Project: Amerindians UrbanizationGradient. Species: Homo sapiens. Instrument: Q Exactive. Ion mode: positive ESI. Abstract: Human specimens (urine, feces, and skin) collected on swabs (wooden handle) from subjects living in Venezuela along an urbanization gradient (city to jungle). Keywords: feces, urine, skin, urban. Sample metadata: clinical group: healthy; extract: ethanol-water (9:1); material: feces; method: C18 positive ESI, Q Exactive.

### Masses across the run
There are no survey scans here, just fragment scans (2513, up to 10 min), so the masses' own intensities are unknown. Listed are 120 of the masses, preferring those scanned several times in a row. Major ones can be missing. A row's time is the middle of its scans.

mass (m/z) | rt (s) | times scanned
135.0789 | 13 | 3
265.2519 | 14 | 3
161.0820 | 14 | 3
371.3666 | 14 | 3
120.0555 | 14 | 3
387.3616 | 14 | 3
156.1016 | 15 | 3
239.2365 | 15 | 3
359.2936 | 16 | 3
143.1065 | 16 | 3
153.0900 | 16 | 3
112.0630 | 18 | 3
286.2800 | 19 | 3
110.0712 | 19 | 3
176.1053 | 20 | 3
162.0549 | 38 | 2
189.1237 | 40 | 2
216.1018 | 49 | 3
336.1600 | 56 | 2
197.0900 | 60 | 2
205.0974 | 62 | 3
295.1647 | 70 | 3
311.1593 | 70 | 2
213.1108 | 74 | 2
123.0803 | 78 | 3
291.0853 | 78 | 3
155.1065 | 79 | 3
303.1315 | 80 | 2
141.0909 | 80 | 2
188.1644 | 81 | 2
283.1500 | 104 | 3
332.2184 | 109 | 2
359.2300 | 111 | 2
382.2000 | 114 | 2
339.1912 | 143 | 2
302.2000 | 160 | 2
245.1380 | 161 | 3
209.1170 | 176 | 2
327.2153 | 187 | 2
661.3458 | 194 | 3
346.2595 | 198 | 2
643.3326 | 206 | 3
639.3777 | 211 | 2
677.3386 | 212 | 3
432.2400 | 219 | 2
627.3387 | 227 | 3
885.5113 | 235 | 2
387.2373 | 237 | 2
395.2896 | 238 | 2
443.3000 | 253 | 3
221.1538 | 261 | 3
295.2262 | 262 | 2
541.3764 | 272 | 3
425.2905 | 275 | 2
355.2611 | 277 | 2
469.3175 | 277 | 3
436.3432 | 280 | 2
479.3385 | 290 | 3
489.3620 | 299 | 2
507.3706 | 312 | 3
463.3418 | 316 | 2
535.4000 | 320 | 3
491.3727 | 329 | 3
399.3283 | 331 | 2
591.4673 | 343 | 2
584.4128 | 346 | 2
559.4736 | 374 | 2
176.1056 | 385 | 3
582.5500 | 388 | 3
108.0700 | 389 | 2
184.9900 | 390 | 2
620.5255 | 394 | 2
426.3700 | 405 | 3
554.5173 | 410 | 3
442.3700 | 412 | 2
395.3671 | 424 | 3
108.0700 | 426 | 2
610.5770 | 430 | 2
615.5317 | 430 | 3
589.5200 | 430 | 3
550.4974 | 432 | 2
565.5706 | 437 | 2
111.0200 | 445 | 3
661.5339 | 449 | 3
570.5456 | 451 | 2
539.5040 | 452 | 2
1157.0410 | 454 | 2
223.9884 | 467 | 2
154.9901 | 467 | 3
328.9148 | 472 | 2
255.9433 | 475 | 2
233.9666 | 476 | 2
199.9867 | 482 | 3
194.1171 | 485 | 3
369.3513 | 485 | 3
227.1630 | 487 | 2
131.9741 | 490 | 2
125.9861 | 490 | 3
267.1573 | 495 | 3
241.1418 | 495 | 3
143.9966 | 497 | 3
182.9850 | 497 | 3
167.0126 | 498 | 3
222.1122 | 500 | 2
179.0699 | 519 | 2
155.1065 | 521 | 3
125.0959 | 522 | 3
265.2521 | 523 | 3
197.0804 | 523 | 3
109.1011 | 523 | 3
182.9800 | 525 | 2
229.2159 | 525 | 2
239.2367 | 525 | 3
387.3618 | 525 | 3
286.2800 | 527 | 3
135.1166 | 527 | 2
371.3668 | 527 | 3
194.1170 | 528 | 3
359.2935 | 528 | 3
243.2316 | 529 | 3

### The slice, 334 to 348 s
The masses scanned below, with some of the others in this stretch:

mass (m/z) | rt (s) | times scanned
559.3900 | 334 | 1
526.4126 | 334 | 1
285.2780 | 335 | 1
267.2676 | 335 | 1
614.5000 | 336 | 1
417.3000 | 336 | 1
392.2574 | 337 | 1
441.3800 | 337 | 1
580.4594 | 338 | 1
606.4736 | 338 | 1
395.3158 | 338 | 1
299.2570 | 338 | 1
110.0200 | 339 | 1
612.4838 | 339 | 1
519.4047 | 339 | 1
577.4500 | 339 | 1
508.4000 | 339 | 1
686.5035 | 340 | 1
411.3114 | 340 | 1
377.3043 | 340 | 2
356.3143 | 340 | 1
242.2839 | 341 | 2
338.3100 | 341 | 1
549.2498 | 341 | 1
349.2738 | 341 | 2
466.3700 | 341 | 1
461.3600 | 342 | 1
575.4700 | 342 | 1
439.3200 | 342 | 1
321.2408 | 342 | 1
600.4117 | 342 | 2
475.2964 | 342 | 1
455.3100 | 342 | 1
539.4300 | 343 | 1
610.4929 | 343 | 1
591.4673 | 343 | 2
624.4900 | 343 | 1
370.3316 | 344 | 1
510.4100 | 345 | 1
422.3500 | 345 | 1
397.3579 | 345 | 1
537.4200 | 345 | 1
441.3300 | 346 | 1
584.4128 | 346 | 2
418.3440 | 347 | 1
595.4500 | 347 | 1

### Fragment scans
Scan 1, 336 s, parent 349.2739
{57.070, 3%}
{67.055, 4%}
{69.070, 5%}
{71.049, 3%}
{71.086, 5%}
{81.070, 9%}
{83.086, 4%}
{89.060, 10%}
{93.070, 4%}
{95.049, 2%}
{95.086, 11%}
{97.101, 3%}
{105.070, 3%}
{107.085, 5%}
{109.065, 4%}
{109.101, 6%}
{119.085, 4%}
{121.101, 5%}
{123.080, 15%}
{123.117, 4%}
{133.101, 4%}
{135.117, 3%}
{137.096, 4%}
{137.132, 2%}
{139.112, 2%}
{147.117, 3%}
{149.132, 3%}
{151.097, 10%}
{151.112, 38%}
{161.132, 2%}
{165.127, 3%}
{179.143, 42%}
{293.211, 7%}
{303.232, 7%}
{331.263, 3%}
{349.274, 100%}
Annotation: The ion is C22H37O3+.
Assigned peaks:
349.274 = C22H37O3+ (precursor)
331.263 = C22H35O2+ (loss of H2O)
303.232 = C20H31O2+ (loss of C2H6O)
293.211 = C18H29O3+ (loss of C4H8)
179.143 = C12H19O+
165.127 = C11H17O+
161.132 = C12H17+
151.112 = C10H15O+
149.132 = C11H17+
147.117 = C11H15+
139.112 = C9H15O+
137.132 = C10H17+
137.096 = C9H13O+
123.117 = C9H15+
123.080 = C8H11O+
119.085 = C9H11+
109.101 = C8H13+
109.065 = C7H9O+
107.085 = C8H11+
105.070 = C8H9+
97.101 = C7H13+
95.086 = C7H11+
95.049 = C6H7O+
93.070 = C7H9+
83.086 = C6H11+
81.070 = C6H9+
71.086 = C5H11+
71.049 = C4H7O+
69.070 = C5H9+
67.055 = C5H7+
57.070 = C4H9+

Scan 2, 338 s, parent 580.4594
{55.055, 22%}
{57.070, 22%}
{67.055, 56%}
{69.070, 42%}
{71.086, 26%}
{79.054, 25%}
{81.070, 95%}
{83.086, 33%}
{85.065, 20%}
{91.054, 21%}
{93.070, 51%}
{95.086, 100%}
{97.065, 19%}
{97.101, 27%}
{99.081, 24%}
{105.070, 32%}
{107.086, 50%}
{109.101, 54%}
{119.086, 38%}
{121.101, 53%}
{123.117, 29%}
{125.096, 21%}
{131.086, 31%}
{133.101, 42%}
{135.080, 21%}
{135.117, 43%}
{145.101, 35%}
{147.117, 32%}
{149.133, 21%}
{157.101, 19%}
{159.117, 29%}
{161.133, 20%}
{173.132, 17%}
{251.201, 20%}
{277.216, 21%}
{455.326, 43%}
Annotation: Low-mass fragments fit 173.132 C13H17+, 161.133 C12H17+, 159.117 C12H15+, 157.101 C12H13+, 149.133 C11H17+, 147.117 C11H15+, 145.101 C11H13+, 131.086 C10H11+, 123.117 C9H15+, 119.086 C9H11+, 109.101 C8H13+, 107.086 C8H11+, 105.070 C8H9+, 97.101 C7H13+, 95.086 C7H11+, 93.070 C7H9+, 91.054 C7H7+, 83.086 C6H11+, 81.070 C6H9+, 79.054 C6H7+, 71.086 C5H11+, 69.070 C5H9+, 67.055 C5H7+, 57.070 C4H9+, 55.055 C4H7+. Formula candidates: C34H62NO6+, score 0.26. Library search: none.

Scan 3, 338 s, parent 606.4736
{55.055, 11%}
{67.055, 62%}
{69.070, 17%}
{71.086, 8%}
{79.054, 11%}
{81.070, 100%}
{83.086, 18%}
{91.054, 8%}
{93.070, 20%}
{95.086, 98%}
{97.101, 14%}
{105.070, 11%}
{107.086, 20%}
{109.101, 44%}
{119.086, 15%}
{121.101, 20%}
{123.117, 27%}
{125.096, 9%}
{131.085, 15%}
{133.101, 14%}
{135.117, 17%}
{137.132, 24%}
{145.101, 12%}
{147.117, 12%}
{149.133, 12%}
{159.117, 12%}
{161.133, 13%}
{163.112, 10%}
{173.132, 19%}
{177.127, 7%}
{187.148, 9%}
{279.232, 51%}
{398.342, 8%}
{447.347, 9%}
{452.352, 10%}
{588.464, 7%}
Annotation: Tentatively the lipid FA 18:3;O (C18H30O3, [2M+NH4]+). Another ion of the same compound would help confirm this.
Assigned peaks:
588.464 = C36H62NO5+ (loss of H2O)
452.352 = C27H48O5+•
447.347 = C28H47O4+
398.342 = C27H44NO+
279.232 = C18H31O2+
187.148 = C14H19+
177.127 = C12H17O+
173.132 = C13H17+
163.112 = C11H15O+
161.133 = C12H17+
159.117 = C12H15+
149.133 = C11H17+
147.117 = C11H15+
145.101 = C11H13+
137.132 = C10H17+
131.085 = C10H11+
125.096 = C8H13O+
123.117 = C9H15+
119.086 = C9H11+
109.101 = C8H13+
107.086 = C8H11+
105.070 = C8H9+
97.101 = C7H13+
95.086 = C7H11+
93.070 = C7H9+
91.054 = C7H7+
83.086 = C6H11+
81.070 = C6H9+
79.054 = C6H7+
71.086 = C5H11+
69.070 = C5H9+
67.055 = C5H7+
55.055 = C4H7+

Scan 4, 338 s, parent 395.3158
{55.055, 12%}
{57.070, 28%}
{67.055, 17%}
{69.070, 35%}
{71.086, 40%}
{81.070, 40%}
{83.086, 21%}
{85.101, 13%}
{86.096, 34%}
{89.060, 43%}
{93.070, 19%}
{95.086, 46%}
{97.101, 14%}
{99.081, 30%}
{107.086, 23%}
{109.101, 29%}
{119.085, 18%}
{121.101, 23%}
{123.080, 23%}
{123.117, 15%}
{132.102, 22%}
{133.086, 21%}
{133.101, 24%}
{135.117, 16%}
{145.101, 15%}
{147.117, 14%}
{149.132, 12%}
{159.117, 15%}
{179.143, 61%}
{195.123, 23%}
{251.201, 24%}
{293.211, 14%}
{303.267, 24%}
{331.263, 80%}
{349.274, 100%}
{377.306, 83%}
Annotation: Neutral losses: H2O to 377.306, C2H6O to 349.274. Low-mass fragments fit 159.117 C12H15+, 149.132 C11H17+, 147.117 C11H15+, 145.101 C11H13+, 123.117 C9H15+, 119.085 C9H11+, 109.101 C8H13+, 107.086 C8H11+, 97.101 C7H13+, 95.086 C7H11+, 93.070 C7H9+, 89.060 C4H9O2+, 86.096 C5H12N+, 85.101 C6H13+, 83.086 C6H11+, 81.070 C6H9+, 71.086 C5H11+, 69.070 C5H9+, 67.055 C5H7+, 57.070 C4H9+, 55.055 C4H7+. No confident formula. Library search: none.

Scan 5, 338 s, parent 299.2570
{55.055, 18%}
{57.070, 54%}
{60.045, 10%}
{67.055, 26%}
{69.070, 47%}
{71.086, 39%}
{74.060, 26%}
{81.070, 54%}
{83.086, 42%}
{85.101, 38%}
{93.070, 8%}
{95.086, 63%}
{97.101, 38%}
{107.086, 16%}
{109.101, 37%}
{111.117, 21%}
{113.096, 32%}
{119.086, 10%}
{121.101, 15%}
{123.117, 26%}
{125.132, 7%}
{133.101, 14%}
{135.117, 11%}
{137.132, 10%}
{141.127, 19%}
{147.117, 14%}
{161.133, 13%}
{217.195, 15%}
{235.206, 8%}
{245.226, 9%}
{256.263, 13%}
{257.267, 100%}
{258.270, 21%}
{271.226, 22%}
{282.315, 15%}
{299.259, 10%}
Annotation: The ion is C18H35O3+.
Possible structures (probability):
FA 18:1+1O, CCCCCCCCC1OC1CCCCCCCC(=O)O as [M+H]+, p=11%
6,7-dihydroxyoctadecanoic acid, CCCCCCCCCCCC(O)C(O)CCCCC(=O)O as [M+H-H2O]+, p=4%
2,12-dihydroxyoctadecanoic acid, CCCCCCC(O)CCCCCCCCCC(O)C(=O)O as [M+H-H2O]+, p=4%
none of these, p=81%
Assigned peaks:
299.259 = C18H35O3+ (precursor)
271.226 = C16H31O3+ (loss of C2H4)
245.226 = C18H29+ (loss of 3 H2O)
235.206 = C16H27O+
217.195 = C16H25+
161.133 = C12H17+
147.117 = C11H15+
141.127 = C9H17O+
137.132 = C10H17+
125.132 = C9H17+
123.117 = C9H15+
119.086 = C9H11+
113.096 = C7H13O+
111.117 = C8H15+
109.101 = C8H13+
107.086 = C8H11+
97.101 = C7H13+
95.086 = C7H11+
93.070 = C7H9+
85.101 = C6H13+
83.086 = C6H11+
81.070 = C6H9+
71.086 = C5H11+
69.070 = C5H9+
67.055 = C5H7+
57.070 = C4H9+
55.055 = C4H7+

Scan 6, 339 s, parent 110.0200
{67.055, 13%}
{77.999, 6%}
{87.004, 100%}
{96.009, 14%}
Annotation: Reads as inorganic or metal-containing ion. A better scan would help confirm this.

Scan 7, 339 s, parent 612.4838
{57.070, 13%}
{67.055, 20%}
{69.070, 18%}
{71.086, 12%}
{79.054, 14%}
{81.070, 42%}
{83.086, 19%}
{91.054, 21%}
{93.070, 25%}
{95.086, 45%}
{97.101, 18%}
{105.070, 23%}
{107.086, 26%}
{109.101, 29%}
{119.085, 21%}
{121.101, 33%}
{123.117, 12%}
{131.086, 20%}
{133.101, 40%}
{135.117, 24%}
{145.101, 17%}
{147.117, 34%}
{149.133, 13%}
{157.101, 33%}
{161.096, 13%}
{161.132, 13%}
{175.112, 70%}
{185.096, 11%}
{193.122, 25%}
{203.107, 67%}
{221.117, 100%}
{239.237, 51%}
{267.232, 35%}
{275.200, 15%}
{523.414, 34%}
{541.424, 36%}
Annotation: Likely formula C35H62O7 ([M+NH4]+, ion C35H66NO7+).
Possible structures for C35H62O7 [M+NH4]+ (probability):
mosin B, CCCCCCCCCCCCC(O)C1CCC(C(O)CCCCCC(=O)CCCCC(O)CC2=CC(C)OC2=O)O1, p=10%
muricin F, CCCCC(O)C(O)CC=CCCC(O)C1CCC(CCCCCCCCCCCCC(O)CC2=CC(C)OC2=O)O1, p=8%
Annonacinone, CCCCCCCCCCCCC(O)C1CCC(C(O)CCCCC(=O)CCCCCC(O)CC2=CC(C)OC2=O)O1, p=5%
Molvizarin, CCCCCCCCCCC(O)C1CCC(C2CCC(C(O)CCCCCCCCC(O)CC3=CC(C)OC3=O)O2)O1, p=5%
isoannonacinone, CCCCCCCCCCCCC(O)C1CCC(C(O)CCCCC(=O)CCCCCC2CC(CC(C)=O)C(=O)O2)O1, p=4%
none of these, p=68%
Assigned peaks:
541.424 = C35H57O4+
523.414 = C35H55O3+
275.200 = C18H27O2+
267.232 = C17H31O2+
239.237 = C16H31O+
221.117 = C13H17O3+
203.107 = C13H15O2+
193.122 = C12H17O2+
185.096 = C13H13O+
175.112 = C12H15O+
161.132 = C12H17+
161.096 = C11H13O+
157.101 = C12H13+
149.133 = C11H17+
147.117 = C11H15+
145.101 = C11H13+
131.086 = C10H11+
123.117 = C9H15+
119.085 = C9H11+
109.101 = C8H13+
107.086 = C8H11+
105.070 = C8H9+
97.101 = C7H13+
95.086 = C7H11+
93.070 = C7H9+
91.054 = C7H7+
83.086 = C6H11+
81.070 = C6H9+
79.054 = C6H7+
71.086 = C5H11+
69.070 = C5H9+
67.055 = C5H7+
57.070 = C4H9+

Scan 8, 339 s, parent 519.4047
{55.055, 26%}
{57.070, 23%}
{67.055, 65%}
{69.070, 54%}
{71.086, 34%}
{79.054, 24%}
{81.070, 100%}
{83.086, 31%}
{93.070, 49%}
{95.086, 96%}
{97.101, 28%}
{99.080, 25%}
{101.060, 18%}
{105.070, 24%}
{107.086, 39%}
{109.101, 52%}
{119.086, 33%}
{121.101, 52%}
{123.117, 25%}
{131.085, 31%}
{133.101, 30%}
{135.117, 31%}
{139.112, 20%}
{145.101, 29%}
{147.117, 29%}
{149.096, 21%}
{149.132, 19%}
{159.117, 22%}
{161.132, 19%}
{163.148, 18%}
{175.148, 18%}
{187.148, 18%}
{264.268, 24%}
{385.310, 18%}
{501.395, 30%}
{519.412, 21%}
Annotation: Best ion formula, uncertain: C32H55O5+. A better scan would help confirm this.
Assigned peaks:
501.395 = C32H53O4+ (loss of H2O)
385.310 = C26H41O2+
187.148 = C14H19+
175.148 = C13H19+
163.148 = C12H19+
161.132 = C12H17+
159.117 = C12H15+
149.132 = C11H17+
149.096 = C10H13O+
147.117 = C11H15+
145.101 = C11H13+
139.112 = C9H15O+
131.085 = C10H11+
123.117 = C9H15+
119.086 = C9H11+
109.101 = C8H13+
107.086 = C8H11+
105.070 = C8H9+
101.060 = C5H9O2+
99.080 = C6H11O+
97.101 = C7H13+
95.086 = C7H11+
93.070 = C7H9+
83.086 = C6H11+
81.070 = C6H9+
79.054 = C6H7+
71.086 = C5H11+
69.070 = C5H9+
67.055 = C5H7+
57.070 = C4H9+
55.055 = C4H7+

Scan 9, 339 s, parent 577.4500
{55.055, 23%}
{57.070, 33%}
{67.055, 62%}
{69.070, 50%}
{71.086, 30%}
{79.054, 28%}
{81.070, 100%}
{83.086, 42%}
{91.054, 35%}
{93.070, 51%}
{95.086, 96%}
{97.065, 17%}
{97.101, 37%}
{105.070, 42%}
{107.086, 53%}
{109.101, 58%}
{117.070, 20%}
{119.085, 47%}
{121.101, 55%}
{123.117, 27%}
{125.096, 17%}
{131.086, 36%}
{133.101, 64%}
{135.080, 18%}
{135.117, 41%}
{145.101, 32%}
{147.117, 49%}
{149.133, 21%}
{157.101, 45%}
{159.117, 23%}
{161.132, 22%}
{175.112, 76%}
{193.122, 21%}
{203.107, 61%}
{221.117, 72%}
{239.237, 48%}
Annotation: Elutes with scan 7, and together they fit one molecule, C35H62O7, as [M+NH4]+ there and [M+H-H2O]+ here. Going by this scan only: Low-mass fragments fit 161.132 C12H17+, 159.117 C12H15+, 157.101 C12H13+, 149.133 C11H17+, 147.117 C11H15+, 145.101 C11H13+, 131.086 C10H11+, 123.117 C9H15+, 119.085 C9H11+, 117.070 C9H9+, 109.101 C8H13+, 107.086 C8H11+, 105.070 C8H9+, 97.101 C7H13+, 95.086 C7H11+, 93.070 C7H9+, 91.054 C7H7+, 83.086 C6H11+, 81.070 C6H9+, 79.054 C6H7+, 71.086 C5H11+, 69.070 C5H9+, 67.055 C5H7+, 57.070 C4H9+, 55.055 C4H7+. Formula candidates: C35H61O6+, score 0.14. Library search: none.

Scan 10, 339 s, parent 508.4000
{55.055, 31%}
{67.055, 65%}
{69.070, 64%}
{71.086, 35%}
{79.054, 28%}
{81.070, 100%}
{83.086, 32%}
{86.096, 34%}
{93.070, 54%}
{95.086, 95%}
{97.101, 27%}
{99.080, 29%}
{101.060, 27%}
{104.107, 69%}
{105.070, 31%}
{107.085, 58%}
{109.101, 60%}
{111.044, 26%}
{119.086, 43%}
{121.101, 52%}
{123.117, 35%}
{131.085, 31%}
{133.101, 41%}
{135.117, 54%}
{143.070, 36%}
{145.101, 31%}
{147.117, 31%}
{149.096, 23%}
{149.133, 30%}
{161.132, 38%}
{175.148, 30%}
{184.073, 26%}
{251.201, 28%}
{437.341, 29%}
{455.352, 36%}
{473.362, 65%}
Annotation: The ion is C30H54NO5+.
Assigned peaks:
473.362 = C30H49O4+ (loss of H2O + NH3)
455.352 = C30H47O3+ (loss of 2 H2O + NH3)
437.341 = C30H45O2+
251.201 = C16H27O2+
175.148 = C13H19+
161.132 = C12H17+
149.133 = C11H17+
149.096 = C10H13O+
147.117 = C11H15+
145.101 = C11H13+
143.070 = C7H11O3+
131.085 = C10H11+
123.117 = C9H15+
119.086 = C9H11+
111.044 = C6H7O2+
109.101 = C8H13+
107.085 = C8H11+
105.070 = C8H9+
101.060 = C5H9O2+
99.080 = C6H11O+
97.101 = C7H13+
95.086 = C7H11+
93.070 = C7H9+
83.086 = C6H11+
81.070 = C6H9+
79.054 = C6H7+
71.086 = C5H11+
69.070 = C5H9+
67.055 = C5H7+
55.055 = C4H7+

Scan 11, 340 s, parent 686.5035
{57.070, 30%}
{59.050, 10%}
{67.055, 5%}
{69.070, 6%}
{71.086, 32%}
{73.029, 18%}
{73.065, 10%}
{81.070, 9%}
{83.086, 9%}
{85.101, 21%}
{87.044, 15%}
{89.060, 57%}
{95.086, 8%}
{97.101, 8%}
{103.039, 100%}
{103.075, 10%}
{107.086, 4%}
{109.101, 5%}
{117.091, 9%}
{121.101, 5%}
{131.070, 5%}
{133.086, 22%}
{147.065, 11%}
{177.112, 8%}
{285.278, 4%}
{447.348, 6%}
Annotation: Tentatively CCCCCCCCCCCCCCOCCOCCOCCOCCOCCOCCOCCOCCOCCOCC(=O)O or a related isomer (C34H68O12, [M+NH4]+). Likely class: Carboxylic acids and derivatives.
Assigned peaks:
285.278 = C18H37O2+
177.112 = C8H17O4+
147.065 = C6H11O4+
131.070 = C6H11O3+
117.091 = C6H13O2+
109.101 = C8H13+
107.086 = C8H11+
103.075 = C5H11O2+
103.039 = C4H7O3+
97.101 = C7H13+
95.086 = C7H11+
89.060 = C4H9O2+
87.044 = C4H7O2+
85.101 = C6H13+
83.086 = C6H11+
81.070 = C6H9+
73.065 = C4H9O+
73.029 = C3H5O2+
71.086 = C5H11+
69.070 = C5H9+
67.055 = C5H7+
59.050 = C3H7O+
57.070 = C4H9+

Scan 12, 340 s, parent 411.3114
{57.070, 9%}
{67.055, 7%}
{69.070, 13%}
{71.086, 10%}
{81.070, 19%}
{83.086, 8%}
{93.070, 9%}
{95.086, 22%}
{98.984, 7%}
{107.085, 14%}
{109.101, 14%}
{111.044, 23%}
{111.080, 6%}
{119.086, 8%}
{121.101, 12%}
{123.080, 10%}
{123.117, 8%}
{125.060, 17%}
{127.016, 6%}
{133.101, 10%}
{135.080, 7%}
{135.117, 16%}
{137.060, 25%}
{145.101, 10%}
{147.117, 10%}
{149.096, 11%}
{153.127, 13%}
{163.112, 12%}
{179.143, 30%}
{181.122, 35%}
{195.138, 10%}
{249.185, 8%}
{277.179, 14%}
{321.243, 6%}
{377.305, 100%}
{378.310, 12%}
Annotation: Likely formula C24H42O5 ([M+H]+, ion C24H43O5+).
Assigned peaks:
321.243 = C20H33O3+ (loss of C4H10O2)
249.185 = C16H25O2+
195.138 = C12H19O2+
181.122 = C11H17O2+
179.143 = C12H19O+
163.112 = C11H15O+
153.127 = C10H17O+
149.096 = C10H13O+
147.117 = C11H15+
145.101 = C11H13+
137.060 = C8H9O2+
135.080 = C9H11O+
125.060 = C7H9O2+
123.117 = C9H15+
123.080 = C8H11O+
119.086 = C9H11+
111.080 = C7H11O+
111.044 = C6H7O2+
109.101 = C8H13+
107.085 = C8H11+
95.086 = C7H11+
93.070 = C7H9+
83.086 = C6H11+
81.070 = C6H9+
71.086 = C5H11+
69.070 = C5H9+
67.055 = C5H7+
57.070 = C4H9+

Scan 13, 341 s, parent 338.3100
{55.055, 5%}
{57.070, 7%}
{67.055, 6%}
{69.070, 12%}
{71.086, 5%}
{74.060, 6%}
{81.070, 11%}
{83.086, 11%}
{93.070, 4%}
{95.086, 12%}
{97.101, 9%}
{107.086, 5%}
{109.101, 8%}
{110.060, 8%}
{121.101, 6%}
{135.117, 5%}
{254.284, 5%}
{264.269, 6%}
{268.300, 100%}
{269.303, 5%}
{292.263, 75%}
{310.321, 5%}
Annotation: Low-mass fragments fit 109.101 C8H13+, 97.101 C7H13+, 95.086 C7H11+, 83.086 C6H11+, 81.070 C6H9+, 74.060 C3H8NO+, 71.086 C5H11+, 69.070 C5H9+, 67.055 C5H7+, 57.070 C4H9+, 55.055 C4H7+. No confident formula. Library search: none.

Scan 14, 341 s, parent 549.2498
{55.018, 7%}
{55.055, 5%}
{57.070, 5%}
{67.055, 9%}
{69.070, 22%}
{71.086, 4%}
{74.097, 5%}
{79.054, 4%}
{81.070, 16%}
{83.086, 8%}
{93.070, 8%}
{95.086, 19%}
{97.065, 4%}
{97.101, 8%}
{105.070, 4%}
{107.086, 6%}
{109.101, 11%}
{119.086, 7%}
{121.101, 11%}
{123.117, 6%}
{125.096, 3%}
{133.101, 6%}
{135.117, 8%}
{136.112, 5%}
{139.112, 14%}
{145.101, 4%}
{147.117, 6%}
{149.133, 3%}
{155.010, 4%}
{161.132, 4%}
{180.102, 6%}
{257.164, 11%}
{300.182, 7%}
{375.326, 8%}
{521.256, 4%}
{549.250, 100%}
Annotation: Neutral losses: CO to 521.256. Low-mass fragments fit 161.132 C12H17+, 149.133 C11H17+, 147.117 C11H15+, 145.101 C11H13+, 136.112 C9H14N+, 123.117 C9H15+, 119.086 C9H11+, 109.101 C8H13+, 107.086 C8H11+, 105.070 C8H9+, 97.101 C7H13+, 95.086 C7H11+, 93.070 C7H9+, 83.086 C6H11+, 81.070 C6H9+, 79.054 C6H7+, 74.097 C4H12N+, 71.086 C5H11+, 69.070 C5H9+, 67.055 C5H7+, 57.070 C4H9+, 55.055 C4H7+, 55.018 C3H3O+. Formula candidates: C20H41N2O15+, score 0.20. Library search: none.

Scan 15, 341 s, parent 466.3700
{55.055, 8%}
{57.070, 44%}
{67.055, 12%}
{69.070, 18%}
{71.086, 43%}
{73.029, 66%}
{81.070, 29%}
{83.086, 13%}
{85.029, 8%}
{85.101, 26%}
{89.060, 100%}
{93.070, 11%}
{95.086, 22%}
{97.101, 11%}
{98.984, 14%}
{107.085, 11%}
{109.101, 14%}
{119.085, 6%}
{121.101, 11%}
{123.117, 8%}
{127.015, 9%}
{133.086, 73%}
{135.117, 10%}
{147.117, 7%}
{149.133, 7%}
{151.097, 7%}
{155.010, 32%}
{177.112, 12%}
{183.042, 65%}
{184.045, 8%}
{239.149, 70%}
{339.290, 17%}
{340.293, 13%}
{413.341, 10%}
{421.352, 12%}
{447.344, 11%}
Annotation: Likely formula C24H48O7 ([M+NH4]+, ion C24H52NO7+).
Assigned peaks:
421.352 = C23H49O6+ (loss of CH3NO)
339.290 = C21H39O3+
239.149 = C10H23O6+
151.097 = C6H15O4+
149.133 = C11H17+
147.117 = C11H15+
123.117 = C9H15+
119.085 = C9H11+
109.101 = C8H13+
107.085 = C8H11+
97.101 = C7H13+
95.086 = C7H11+
93.070 = C7H9+
85.101 = C6H13+
85.029 = C4H5O2+
83.086 = C6H11+
81.070 = C6H9+
73.029 = C3H5O2+
71.086 = C5H11+
69.070 = C5H9+
67.055 = C5H7+
57.070 = C4H9+
55.055 = C4H7+

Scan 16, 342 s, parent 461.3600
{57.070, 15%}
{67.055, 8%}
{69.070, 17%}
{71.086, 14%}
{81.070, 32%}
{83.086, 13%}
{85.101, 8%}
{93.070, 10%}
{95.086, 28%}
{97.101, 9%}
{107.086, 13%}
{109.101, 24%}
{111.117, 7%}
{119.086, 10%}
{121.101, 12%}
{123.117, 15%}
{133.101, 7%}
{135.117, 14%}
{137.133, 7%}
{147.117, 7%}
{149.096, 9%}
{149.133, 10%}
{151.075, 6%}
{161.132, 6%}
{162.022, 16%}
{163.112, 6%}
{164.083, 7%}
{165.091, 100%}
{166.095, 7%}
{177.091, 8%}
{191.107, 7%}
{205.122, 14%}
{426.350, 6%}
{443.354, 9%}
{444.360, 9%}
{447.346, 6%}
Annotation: Best ion formula, uncertain: C29H49O4+. Another ion of the same compound would help confirm this.
Assigned peaks:
447.346 = C28H47O4+ (loss of CH2)
443.354 = C29H47O3+ (loss of H2O)
205.122 = C13H17O2+
191.107 = C12H15O2+
177.091 = C11H13O2+
165.091 = C10H13O2+
163.112 = C11H15O+
161.132 = C12H17+
151.075 = C9H11O2+
149.133 = C11H17+
149.096 = C10H13O+
147.117 = C11H15+
137.133 = C10H17+
123.117 = C9H15+
119.086 = C9H11+
111.117 = C8H15+
109.101 = C8H13+
107.086 = C8H11+
97.101 = C7H13+
95.086 = C7H11+
93.070 = C7H9+
85.101 = C6H13+
83.086 = C6H11+
81.070 = C6H9+
71.086 = C5H11+
69.070 = C5H9+
67.055 = C5H7+
57.070 = C4H9+

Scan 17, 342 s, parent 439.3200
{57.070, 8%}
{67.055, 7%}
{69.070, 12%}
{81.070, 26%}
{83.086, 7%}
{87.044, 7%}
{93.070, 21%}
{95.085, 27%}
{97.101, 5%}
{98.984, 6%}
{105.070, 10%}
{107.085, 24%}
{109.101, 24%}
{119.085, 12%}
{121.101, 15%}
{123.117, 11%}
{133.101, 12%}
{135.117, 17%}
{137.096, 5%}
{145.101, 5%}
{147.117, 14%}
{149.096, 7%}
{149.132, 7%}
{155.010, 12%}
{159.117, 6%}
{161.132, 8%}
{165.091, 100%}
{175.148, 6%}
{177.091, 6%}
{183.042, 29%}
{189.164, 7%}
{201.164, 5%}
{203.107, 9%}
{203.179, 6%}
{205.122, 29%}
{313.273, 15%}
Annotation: The ion is C29H43O3+. Likely class: Prenol lipids.
Possible structures (probability):
CC(=CCCC(C)=CCCC1(C)CCc2c(C)c(O)c(C)c(C)c2O1)CCC=C(CO)CO as [M+H-H2O]+, p=15%
CC(=CCCC(C)=CCCC1(C)CCc2c(C)c(O)c(C)c(C)c2O1)CCC=C1COC1 as [M+H]+, p=4%
CC(=CCCC(C)=CCCC(C)(O)CCc1c(C)c(O)c(C)c(C)c1O)CCC=C1COC1 as [M+H-H2O]+, p=4%
none of these, p=77%
Assigned peaks:
313.273 = C19H37O3+
205.122 = C13H17O2+
203.179 = C15H23+
203.107 = C13H15O2+
201.164 = C15H21+
189.164 = C14H21+
177.091 = C11H13O2+
175.148 = C13H19+
165.091 = C10H13O2+
161.132 = C12H17+
159.117 = C12H15+
149.132 = C11H17+
149.096 = C10H13O+
147.117 = C11H15+
145.101 = C11H13+
137.096 = C9H13O+
123.117 = C9H15+
119.085 = C9H11+
109.101 = C8H13+
107.085 = C8H11+
105.070 = C8H9+
97.101 = C7H13+
95.085 = C7H11+
93.070 = C7H9+
87.044 = C4H7O2+
83.086 = C6H11+
81.070 = C6H9+
69.070 = C5H9+
67.055 = C5H7+
57.070 = C4H9+

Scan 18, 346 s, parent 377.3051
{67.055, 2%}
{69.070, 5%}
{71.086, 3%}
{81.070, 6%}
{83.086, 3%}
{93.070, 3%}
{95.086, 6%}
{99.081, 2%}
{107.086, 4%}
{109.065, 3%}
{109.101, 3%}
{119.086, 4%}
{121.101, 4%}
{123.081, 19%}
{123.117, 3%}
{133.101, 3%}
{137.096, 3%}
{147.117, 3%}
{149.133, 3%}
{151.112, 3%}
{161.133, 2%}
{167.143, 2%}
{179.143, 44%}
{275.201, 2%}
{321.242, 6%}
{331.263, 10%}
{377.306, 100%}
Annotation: The ion is C24H41O3+. Likely class: Fatty Acyls.
Assigned peaks:
377.306 = C24H41O3+ (precursor)
331.263 = C22H35O2+ (loss of C2H6O)
321.242 = C20H33O3+ (loss of C4H8)
275.201 = C18H27O2+
179.143 = C12H19O+
167.143 = C11H19O+
161.133 = C12H17+
151.112 = C10H15O+
149.133 = C11H17+
147.117 = C11H15+
137.096 = C9H13O+
123.117 = C9H15+
123.081 = C8H11O+
119.086 = C9H11+
109.101 = C8H13+
109.065 = C7H9O+
107.086 = C8H11+
99.081 = C6H11O+
95.086 = C7H11+
93.070 = C7H9+
83.086 = C6H11+
81.070 = C6H9+
71.086 = C5H11+
69.070 = C5H9+
67.055 = C5H7+

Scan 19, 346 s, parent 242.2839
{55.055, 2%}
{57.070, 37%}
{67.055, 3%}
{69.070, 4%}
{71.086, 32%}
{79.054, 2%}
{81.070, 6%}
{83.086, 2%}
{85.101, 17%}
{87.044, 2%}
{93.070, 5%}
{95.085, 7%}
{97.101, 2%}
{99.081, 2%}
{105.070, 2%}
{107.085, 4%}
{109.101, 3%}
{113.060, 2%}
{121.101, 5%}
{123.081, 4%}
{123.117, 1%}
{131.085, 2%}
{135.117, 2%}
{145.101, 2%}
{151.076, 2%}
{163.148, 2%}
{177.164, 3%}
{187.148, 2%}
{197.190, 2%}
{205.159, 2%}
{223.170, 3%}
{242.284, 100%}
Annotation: The ion is C16H36N+. Likely class: Organonitrogen compounds.
Assigned peaks:
242.284 = C16H36N+ (precursor)
97.101 = C7H13+
85.101 = C6H13+
83.086 = C6H11+
71.086 = C5H11+
69.070 = C5H9+
57.070 = C4H9+
55.055 = C4H7+

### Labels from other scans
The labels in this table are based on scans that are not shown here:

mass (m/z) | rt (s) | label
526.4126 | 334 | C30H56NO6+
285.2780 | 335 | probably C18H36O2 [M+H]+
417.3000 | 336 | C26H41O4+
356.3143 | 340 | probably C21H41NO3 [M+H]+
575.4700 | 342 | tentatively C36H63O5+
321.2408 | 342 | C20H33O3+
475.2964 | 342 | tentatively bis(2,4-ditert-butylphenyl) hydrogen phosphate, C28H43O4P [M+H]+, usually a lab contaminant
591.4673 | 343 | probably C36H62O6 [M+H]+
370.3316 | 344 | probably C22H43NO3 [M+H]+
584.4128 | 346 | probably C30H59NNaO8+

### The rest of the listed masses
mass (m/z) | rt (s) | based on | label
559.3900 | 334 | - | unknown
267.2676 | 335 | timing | probably [M+H-H2O]+ of the molecule that gives 285.2780 (C18H36O2)
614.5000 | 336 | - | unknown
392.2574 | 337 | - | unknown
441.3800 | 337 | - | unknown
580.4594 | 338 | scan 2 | unknown
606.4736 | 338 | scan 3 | tentatively FA 18:3;O, C18H30O3 [2M+NH4]+
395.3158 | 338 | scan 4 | unknown
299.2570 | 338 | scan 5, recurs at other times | C18H35O3+ (perhaps background, or a peak's tail)
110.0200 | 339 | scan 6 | probably an inorganic or metal-containing ion
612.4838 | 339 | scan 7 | probably C35H62O7 [M+NH4]+
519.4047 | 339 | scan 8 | tentatively C32H55O5+
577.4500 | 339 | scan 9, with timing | probably [M+H-H2O]+ of the molecule that gives 612.4838 (C35H62O7)
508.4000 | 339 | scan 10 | C30H54NO5+
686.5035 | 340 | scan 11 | tentatively CCCCCCCCCCCCCCOCCOCCOCCOCCOCCOCCOCCOCCOCCOCC(=O)O or an isomer, C34H68O12 [M+NH4]+, usually a lab contaminant
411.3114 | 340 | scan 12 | probably C24H42O5 [M+H]+
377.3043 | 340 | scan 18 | C24H41O3+
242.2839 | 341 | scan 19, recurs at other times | C16H36N+ (perhaps background, or a peak's tail)
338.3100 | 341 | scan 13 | unknown
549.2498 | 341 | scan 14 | unknown
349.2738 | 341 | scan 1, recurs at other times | C22H37O3+ (perhaps background, or a peak's tail)
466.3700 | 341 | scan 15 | probably C24H48O7 [M+NH4]+
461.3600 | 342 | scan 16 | tentatively C29H49O4+
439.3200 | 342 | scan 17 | C29H43O3+
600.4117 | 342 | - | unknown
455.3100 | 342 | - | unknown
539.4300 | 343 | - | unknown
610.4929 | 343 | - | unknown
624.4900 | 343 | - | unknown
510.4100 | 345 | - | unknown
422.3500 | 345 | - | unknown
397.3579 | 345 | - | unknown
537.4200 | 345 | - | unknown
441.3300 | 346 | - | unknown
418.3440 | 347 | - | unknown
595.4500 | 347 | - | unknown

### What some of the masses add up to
- At 335 s, 2 masses probably come from one molecule, C18H36O2: 285.2780 [M+H]+ and 267.2676 [M+H-H2O]+.
- At 339 s, 2 masses probably come from one molecule, C35H62O7: 612.4838 [M+NH4]+ and 577.4500 [M+H-H2O]+.